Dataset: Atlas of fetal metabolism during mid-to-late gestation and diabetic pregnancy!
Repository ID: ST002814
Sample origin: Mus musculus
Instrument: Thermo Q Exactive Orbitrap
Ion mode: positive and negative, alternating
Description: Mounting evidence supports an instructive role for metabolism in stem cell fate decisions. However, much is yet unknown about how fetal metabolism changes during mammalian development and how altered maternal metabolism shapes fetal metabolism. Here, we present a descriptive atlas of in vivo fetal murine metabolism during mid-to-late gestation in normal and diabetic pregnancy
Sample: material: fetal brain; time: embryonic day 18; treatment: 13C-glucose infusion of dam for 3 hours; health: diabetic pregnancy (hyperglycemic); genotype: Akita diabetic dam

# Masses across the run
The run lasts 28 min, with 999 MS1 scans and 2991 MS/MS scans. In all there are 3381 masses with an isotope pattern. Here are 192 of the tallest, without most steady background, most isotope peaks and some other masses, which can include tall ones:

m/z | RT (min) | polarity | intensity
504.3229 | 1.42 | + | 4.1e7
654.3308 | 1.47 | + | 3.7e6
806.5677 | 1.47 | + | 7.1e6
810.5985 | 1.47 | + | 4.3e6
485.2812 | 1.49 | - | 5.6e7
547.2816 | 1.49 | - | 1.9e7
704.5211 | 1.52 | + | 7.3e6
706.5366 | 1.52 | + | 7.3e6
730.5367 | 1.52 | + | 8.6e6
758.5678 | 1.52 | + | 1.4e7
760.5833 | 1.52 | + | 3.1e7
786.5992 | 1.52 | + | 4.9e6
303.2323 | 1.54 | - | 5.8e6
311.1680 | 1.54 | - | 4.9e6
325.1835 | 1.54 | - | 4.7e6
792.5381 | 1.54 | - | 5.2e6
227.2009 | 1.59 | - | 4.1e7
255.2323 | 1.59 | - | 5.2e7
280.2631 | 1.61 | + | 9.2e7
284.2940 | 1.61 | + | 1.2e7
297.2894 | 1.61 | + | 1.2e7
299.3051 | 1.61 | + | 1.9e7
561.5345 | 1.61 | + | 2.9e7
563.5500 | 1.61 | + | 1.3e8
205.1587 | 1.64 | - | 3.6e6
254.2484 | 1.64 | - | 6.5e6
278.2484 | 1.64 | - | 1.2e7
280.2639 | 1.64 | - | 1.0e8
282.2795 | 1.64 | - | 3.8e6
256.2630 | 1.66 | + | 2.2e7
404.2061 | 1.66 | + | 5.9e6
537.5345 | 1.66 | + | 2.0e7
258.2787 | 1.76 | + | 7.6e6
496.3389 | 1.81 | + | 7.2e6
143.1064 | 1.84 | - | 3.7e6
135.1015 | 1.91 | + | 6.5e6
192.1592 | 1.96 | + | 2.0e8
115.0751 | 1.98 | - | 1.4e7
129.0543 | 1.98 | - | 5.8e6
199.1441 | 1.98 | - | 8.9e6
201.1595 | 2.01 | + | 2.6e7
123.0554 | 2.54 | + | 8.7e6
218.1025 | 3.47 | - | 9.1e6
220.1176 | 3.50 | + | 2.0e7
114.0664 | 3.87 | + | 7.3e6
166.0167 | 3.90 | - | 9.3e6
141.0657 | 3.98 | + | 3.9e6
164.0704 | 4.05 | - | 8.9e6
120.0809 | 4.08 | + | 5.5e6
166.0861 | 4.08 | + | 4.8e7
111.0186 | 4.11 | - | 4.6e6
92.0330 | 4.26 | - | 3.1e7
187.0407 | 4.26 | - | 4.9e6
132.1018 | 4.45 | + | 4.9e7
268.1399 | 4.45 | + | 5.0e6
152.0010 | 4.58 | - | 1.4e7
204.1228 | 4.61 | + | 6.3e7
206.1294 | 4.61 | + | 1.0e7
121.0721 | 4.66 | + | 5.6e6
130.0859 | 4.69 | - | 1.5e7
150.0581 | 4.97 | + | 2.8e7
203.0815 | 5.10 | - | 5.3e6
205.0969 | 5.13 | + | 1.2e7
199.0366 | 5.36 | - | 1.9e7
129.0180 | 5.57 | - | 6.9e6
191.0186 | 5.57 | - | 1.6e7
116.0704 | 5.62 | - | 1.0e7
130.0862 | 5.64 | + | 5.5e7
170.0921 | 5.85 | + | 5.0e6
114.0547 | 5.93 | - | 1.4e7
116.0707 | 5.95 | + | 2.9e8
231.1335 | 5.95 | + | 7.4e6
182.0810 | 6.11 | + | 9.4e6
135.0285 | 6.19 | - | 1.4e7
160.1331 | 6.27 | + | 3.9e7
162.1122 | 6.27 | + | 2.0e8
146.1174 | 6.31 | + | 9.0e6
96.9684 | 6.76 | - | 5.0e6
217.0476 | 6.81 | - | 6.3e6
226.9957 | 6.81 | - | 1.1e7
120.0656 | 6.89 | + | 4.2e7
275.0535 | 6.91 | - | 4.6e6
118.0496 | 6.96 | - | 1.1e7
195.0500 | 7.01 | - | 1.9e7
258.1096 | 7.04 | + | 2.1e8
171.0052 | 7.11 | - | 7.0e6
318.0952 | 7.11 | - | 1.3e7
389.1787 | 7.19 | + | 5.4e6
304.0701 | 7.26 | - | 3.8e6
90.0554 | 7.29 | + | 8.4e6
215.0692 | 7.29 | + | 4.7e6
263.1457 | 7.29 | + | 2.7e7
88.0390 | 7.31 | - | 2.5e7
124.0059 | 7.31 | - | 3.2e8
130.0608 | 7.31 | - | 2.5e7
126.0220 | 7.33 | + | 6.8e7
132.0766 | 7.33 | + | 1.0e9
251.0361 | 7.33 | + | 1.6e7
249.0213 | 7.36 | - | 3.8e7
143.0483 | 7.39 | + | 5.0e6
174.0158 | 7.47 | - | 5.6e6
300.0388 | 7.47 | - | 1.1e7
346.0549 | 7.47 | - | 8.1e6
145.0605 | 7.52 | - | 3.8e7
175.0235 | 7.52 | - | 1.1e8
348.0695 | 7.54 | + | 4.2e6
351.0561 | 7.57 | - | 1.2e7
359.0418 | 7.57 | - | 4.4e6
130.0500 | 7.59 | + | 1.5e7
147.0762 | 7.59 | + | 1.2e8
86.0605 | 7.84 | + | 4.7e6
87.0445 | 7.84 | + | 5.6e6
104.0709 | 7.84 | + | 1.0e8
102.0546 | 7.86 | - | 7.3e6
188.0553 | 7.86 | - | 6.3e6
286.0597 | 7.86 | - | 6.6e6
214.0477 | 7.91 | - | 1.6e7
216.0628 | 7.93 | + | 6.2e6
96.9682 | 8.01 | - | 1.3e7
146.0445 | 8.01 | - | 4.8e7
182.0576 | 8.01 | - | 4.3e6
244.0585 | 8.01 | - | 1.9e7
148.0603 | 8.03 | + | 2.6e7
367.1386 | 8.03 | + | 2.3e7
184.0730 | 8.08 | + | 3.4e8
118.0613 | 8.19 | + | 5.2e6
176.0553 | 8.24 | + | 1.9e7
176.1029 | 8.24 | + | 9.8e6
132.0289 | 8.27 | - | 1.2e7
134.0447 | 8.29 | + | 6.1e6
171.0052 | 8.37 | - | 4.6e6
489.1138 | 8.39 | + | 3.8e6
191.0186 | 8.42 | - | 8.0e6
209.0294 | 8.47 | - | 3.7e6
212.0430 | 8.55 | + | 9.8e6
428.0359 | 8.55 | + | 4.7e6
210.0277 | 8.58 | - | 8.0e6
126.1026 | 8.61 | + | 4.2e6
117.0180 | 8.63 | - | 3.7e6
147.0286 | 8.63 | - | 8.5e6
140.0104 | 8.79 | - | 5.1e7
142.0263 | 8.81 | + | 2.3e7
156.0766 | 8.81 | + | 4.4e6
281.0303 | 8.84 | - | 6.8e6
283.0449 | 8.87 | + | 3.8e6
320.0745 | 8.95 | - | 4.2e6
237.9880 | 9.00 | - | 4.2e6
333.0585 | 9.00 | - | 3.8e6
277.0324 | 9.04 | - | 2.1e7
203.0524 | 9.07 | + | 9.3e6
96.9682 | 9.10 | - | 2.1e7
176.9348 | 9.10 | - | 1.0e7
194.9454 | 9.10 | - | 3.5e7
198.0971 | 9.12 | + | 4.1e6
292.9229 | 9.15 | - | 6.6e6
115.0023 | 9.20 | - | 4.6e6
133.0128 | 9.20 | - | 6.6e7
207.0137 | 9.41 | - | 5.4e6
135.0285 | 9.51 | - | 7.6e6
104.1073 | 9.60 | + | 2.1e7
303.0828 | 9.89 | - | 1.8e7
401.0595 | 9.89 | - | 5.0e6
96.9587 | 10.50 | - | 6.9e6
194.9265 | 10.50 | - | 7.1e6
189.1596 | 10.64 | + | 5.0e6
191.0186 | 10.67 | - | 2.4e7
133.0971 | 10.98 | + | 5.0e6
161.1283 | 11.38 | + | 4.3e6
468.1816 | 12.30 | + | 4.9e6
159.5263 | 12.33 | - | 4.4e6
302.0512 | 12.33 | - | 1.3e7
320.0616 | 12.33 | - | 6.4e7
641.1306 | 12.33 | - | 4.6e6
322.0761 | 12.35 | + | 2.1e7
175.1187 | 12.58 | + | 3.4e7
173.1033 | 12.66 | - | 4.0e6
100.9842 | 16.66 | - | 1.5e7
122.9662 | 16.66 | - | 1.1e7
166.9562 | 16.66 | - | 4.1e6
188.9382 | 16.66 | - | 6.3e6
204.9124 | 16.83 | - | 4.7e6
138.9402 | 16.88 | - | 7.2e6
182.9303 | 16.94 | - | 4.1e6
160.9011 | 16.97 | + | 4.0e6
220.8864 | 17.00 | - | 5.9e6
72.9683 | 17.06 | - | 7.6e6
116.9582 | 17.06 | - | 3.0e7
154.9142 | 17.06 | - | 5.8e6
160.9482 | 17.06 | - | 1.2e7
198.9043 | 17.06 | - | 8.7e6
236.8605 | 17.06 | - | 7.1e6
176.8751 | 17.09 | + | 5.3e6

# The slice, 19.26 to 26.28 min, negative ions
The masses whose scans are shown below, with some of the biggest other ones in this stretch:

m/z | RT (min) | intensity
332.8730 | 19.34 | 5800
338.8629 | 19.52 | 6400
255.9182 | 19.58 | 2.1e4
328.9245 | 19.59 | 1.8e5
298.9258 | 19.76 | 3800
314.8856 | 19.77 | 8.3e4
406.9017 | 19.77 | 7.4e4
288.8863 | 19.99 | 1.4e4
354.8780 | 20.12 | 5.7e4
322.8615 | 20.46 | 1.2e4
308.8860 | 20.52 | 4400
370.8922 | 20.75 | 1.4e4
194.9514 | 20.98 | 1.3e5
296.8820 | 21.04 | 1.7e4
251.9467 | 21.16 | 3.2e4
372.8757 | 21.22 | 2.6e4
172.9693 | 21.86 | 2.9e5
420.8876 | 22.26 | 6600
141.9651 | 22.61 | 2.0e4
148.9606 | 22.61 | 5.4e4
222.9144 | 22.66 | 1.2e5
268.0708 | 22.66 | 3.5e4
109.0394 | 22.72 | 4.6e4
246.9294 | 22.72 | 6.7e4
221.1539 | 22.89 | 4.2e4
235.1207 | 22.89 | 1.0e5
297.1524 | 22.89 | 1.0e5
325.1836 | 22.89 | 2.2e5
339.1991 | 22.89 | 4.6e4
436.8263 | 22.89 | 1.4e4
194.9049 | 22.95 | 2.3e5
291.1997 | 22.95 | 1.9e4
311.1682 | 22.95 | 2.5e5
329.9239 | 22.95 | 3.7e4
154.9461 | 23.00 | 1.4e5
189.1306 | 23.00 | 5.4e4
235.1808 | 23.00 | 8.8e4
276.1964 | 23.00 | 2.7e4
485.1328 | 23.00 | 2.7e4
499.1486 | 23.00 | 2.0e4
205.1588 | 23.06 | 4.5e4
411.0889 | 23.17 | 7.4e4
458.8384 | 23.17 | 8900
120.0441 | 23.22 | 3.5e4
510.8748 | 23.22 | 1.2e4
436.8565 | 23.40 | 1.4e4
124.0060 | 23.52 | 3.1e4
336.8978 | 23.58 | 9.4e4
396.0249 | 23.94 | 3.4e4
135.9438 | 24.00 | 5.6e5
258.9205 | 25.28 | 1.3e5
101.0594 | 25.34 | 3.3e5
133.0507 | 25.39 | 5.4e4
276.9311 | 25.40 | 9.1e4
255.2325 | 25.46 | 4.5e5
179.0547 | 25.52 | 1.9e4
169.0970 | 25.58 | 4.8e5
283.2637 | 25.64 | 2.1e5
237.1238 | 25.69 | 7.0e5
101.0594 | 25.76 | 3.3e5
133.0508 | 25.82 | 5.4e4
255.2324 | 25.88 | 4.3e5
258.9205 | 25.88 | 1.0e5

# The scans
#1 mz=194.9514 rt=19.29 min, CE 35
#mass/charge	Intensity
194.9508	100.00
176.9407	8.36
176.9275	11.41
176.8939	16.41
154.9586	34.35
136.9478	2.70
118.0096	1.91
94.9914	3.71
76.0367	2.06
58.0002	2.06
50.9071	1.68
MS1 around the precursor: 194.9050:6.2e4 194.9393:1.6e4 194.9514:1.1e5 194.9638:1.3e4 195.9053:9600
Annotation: Reads as inorganic or metal-containing ion. (p = 0.80)

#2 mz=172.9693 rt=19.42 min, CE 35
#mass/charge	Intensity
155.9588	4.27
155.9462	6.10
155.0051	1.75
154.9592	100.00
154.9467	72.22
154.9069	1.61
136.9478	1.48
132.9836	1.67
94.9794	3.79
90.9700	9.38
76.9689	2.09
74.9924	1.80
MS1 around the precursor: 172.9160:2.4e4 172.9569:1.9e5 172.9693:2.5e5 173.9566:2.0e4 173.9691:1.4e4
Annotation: Reads as inorganic or metal-containing ion. (p = 0.80) The spectrum may be mixed.

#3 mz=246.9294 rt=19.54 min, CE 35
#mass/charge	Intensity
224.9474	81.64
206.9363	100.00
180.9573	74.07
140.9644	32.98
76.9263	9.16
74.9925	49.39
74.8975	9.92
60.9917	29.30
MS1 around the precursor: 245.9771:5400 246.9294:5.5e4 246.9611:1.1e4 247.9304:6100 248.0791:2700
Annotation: Reads as inorganic or metal-containing ion. (p = 0.80)

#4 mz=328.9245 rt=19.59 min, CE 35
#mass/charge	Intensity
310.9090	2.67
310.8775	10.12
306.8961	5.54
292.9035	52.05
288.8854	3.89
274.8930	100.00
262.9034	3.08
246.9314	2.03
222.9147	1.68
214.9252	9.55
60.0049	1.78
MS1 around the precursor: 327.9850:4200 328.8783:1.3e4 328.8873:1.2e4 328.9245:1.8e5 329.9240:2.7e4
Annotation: Reads as inorganic or metal-containing ion. (p = 0.80)

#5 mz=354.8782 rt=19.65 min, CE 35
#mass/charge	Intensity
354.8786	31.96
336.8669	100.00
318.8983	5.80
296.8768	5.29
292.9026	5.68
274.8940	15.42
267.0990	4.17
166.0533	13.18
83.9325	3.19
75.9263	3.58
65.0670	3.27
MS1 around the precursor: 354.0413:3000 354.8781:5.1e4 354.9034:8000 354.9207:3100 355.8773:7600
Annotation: Reads as inorganic or metal-containing ion. (p = 0.80)

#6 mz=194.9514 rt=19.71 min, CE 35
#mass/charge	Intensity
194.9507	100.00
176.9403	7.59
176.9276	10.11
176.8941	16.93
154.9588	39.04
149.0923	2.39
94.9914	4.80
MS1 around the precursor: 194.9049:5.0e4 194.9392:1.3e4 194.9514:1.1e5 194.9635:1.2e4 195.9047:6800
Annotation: Reads as inorganic or metal-containing ion. (p = 0.80)

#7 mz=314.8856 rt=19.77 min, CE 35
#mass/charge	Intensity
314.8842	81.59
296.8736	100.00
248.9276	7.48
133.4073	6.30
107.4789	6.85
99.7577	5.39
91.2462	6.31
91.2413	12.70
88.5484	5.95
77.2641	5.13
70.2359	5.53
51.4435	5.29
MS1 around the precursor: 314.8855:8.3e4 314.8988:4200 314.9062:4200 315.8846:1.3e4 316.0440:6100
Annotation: Reads as inorganic or metal-containing ion. This scan alone may not settle the call. (p = 0.78)

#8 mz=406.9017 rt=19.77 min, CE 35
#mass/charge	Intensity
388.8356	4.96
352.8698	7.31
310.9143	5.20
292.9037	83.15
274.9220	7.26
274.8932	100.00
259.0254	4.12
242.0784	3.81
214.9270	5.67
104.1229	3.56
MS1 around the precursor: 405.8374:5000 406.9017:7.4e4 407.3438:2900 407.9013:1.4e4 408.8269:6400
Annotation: Reads as inorganic or metal-containing ion. (p = 0.80)

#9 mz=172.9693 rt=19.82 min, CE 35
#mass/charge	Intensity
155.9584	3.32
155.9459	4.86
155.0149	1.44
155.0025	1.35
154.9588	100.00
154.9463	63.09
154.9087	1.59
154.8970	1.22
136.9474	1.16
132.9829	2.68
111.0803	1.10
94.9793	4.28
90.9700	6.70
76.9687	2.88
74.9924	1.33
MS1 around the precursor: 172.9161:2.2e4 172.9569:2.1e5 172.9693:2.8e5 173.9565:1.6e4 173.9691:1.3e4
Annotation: Reads as inorganic or metal-containing ion. (p = 0.80)

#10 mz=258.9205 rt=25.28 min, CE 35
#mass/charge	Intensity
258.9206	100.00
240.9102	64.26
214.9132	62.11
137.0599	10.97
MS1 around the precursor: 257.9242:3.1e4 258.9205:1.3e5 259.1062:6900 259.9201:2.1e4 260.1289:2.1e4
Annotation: Reads as inorganic or metal-containing ion. This scan alone may not settle the call. (p = 0.78)

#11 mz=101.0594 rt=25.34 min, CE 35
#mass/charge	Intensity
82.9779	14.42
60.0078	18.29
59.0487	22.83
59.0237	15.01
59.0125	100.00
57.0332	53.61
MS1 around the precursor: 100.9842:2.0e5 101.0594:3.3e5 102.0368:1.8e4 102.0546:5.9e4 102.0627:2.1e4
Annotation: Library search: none. Formula: undetermined. Mass differences fit C2H2O to 59.0487, C3H6 to 59.0125.

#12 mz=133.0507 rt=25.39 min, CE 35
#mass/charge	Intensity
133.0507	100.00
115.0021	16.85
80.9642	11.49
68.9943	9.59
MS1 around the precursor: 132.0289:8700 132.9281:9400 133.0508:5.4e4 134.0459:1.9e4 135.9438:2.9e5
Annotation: Ion formula probably C5H9O4-. This scan alone may not settle the call.

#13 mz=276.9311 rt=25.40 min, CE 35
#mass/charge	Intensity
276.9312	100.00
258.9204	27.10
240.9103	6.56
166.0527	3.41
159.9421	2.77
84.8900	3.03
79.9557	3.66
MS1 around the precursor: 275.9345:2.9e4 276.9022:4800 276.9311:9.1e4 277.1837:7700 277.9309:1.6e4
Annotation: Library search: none. Formula: undetermined. Mass differences fit H2O to 258.9204, 2 H2O to 240.9103.

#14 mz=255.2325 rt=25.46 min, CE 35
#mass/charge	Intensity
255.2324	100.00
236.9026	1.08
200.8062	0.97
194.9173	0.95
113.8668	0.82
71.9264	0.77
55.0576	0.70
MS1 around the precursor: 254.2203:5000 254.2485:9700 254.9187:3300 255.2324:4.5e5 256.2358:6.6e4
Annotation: Ion formula probably C16H31O2-.

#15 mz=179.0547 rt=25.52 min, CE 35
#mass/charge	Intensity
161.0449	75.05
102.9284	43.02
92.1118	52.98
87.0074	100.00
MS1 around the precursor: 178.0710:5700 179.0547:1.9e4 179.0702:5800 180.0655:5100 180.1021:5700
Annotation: Ion formula probably C6H11O6-. Another ion of the same compound would help confirm this.

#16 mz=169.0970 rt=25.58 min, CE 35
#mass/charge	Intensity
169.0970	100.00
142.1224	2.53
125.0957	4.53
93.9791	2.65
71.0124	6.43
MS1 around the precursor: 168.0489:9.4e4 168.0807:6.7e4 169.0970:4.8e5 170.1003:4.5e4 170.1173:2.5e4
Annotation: Composition C8H13N2O2-; not identified further. This scan alone may not settle the call.

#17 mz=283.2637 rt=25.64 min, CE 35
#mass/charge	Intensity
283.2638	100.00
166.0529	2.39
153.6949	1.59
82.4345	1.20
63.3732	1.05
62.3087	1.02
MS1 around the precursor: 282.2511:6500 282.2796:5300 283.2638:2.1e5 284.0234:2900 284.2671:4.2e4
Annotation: Composition C18H35O2-; not identified further. This scan alone may not settle the call.

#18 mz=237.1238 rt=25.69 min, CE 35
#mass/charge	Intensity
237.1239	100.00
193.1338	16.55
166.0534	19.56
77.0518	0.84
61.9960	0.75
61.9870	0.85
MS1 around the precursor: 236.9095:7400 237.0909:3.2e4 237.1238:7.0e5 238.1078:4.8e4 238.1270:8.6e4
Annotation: Ion formula probably C12H17N2O3-. This scan alone may not settle the call.

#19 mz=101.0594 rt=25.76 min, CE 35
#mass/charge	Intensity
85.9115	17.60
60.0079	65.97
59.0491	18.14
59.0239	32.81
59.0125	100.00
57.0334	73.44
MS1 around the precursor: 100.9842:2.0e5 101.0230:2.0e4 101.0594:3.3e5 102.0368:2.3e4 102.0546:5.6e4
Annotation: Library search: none. Formula: undetermined. Mass differences fit C2H2O to 59.0491, C3H6 to 59.0125.

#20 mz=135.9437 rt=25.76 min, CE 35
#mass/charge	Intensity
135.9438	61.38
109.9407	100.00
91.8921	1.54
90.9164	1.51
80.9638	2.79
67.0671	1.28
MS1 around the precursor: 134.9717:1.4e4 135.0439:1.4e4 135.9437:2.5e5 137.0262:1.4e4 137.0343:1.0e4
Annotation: Reads as inorganic or metal-containing ion. (p = 0.65)

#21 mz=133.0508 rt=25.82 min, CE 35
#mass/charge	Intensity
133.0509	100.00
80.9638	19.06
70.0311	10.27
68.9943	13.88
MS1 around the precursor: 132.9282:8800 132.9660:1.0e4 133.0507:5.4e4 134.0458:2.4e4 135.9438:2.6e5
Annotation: Ion formula probably C5H9O4-.

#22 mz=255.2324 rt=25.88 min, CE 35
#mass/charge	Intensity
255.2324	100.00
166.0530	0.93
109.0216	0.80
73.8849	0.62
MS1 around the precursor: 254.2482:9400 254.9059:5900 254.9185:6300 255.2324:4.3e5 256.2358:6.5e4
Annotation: Composition C16H31O2-; not identified further.

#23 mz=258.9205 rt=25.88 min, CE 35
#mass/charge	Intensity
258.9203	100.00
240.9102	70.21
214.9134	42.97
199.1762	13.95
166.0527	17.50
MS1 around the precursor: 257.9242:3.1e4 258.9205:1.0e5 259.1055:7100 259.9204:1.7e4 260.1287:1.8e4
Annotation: Reads as inorganic or metal-containing ion. This scan alone may not settle the call. (p = 0.78)

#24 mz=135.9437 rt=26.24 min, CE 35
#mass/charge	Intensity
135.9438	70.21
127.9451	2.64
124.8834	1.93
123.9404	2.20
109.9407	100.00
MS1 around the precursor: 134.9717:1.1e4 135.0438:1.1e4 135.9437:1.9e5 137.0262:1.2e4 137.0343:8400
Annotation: Reads as inorganic or metal-containing ion. (p = 0.65)

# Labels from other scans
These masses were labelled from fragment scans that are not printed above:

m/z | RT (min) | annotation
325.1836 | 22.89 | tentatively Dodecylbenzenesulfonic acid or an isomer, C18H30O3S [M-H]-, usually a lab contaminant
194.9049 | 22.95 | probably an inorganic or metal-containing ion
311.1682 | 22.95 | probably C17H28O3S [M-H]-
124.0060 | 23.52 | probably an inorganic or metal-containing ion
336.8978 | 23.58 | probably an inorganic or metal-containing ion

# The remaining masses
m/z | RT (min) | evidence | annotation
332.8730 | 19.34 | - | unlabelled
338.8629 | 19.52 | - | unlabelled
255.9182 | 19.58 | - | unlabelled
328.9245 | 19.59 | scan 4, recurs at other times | probably an inorganic or metal-containing ion (perhaps background, or a peak's tail)
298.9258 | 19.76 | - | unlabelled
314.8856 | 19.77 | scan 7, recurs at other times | probably an inorganic or metal-containing ion (perhaps background, or a peak's tail)
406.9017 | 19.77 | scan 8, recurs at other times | probably an inorganic or metal-containing ion (perhaps background, or a peak's tail)
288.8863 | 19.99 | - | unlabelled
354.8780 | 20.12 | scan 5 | probably an inorganic or metal-containing ion
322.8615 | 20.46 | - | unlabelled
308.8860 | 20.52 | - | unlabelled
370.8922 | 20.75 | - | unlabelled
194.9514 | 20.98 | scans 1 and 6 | probably an inorganic or metal-containing ion
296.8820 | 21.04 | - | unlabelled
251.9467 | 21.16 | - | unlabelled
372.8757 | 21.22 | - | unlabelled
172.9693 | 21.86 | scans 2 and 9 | probably an inorganic or metal-containing ion
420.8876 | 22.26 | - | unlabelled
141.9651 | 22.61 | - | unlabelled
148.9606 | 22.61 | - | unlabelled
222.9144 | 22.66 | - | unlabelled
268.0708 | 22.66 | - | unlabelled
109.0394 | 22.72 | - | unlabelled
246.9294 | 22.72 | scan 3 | probably an inorganic or metal-containing ion
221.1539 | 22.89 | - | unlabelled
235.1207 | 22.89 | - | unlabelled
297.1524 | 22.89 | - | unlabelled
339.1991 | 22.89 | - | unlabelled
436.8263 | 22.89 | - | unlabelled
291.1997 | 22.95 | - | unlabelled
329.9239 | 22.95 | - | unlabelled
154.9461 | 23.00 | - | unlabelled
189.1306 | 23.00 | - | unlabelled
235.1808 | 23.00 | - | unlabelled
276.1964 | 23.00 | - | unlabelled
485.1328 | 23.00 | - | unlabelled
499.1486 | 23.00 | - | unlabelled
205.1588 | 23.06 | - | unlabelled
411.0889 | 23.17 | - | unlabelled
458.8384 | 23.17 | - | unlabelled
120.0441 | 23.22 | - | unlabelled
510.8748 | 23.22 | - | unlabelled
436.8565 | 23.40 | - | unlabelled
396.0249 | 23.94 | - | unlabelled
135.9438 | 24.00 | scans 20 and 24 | probably an inorganic or metal-containing ion
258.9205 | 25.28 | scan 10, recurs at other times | probably an inorganic or metal-containing ion (perhaps background, or a peak's tail)
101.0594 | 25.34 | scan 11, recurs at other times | unlabelled (perhaps background, or a peak's tail)
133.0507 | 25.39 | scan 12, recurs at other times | tentatively C5H9O4- (perhaps background, or a peak's tail)
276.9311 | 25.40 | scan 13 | unlabelled
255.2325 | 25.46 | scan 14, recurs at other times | tentatively C16H31O2- (perhaps background, or a peak's tail)
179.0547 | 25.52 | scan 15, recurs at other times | tentatively C6H11O6- (perhaps background, or a peak's tail)
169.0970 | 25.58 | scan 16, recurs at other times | probably C8H13N2O2- (perhaps background, or a peak's tail)
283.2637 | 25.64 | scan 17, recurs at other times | probably C18H35O2- (perhaps background, or a peak's tail)
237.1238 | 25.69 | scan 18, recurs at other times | tentatively C12H17N2O3- (perhaps background, or a peak's tail)
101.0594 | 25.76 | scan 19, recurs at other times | unlabelled (perhaps background, or a peak's tail)
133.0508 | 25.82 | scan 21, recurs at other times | tentatively C5H9O4- (perhaps background, or a peak's tail)
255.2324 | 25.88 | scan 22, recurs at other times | probably C16H31O2- (perhaps background, or a peak's tail)
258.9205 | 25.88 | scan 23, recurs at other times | probably an inorganic or metal-containing ion (perhaps background, or a peak's tail)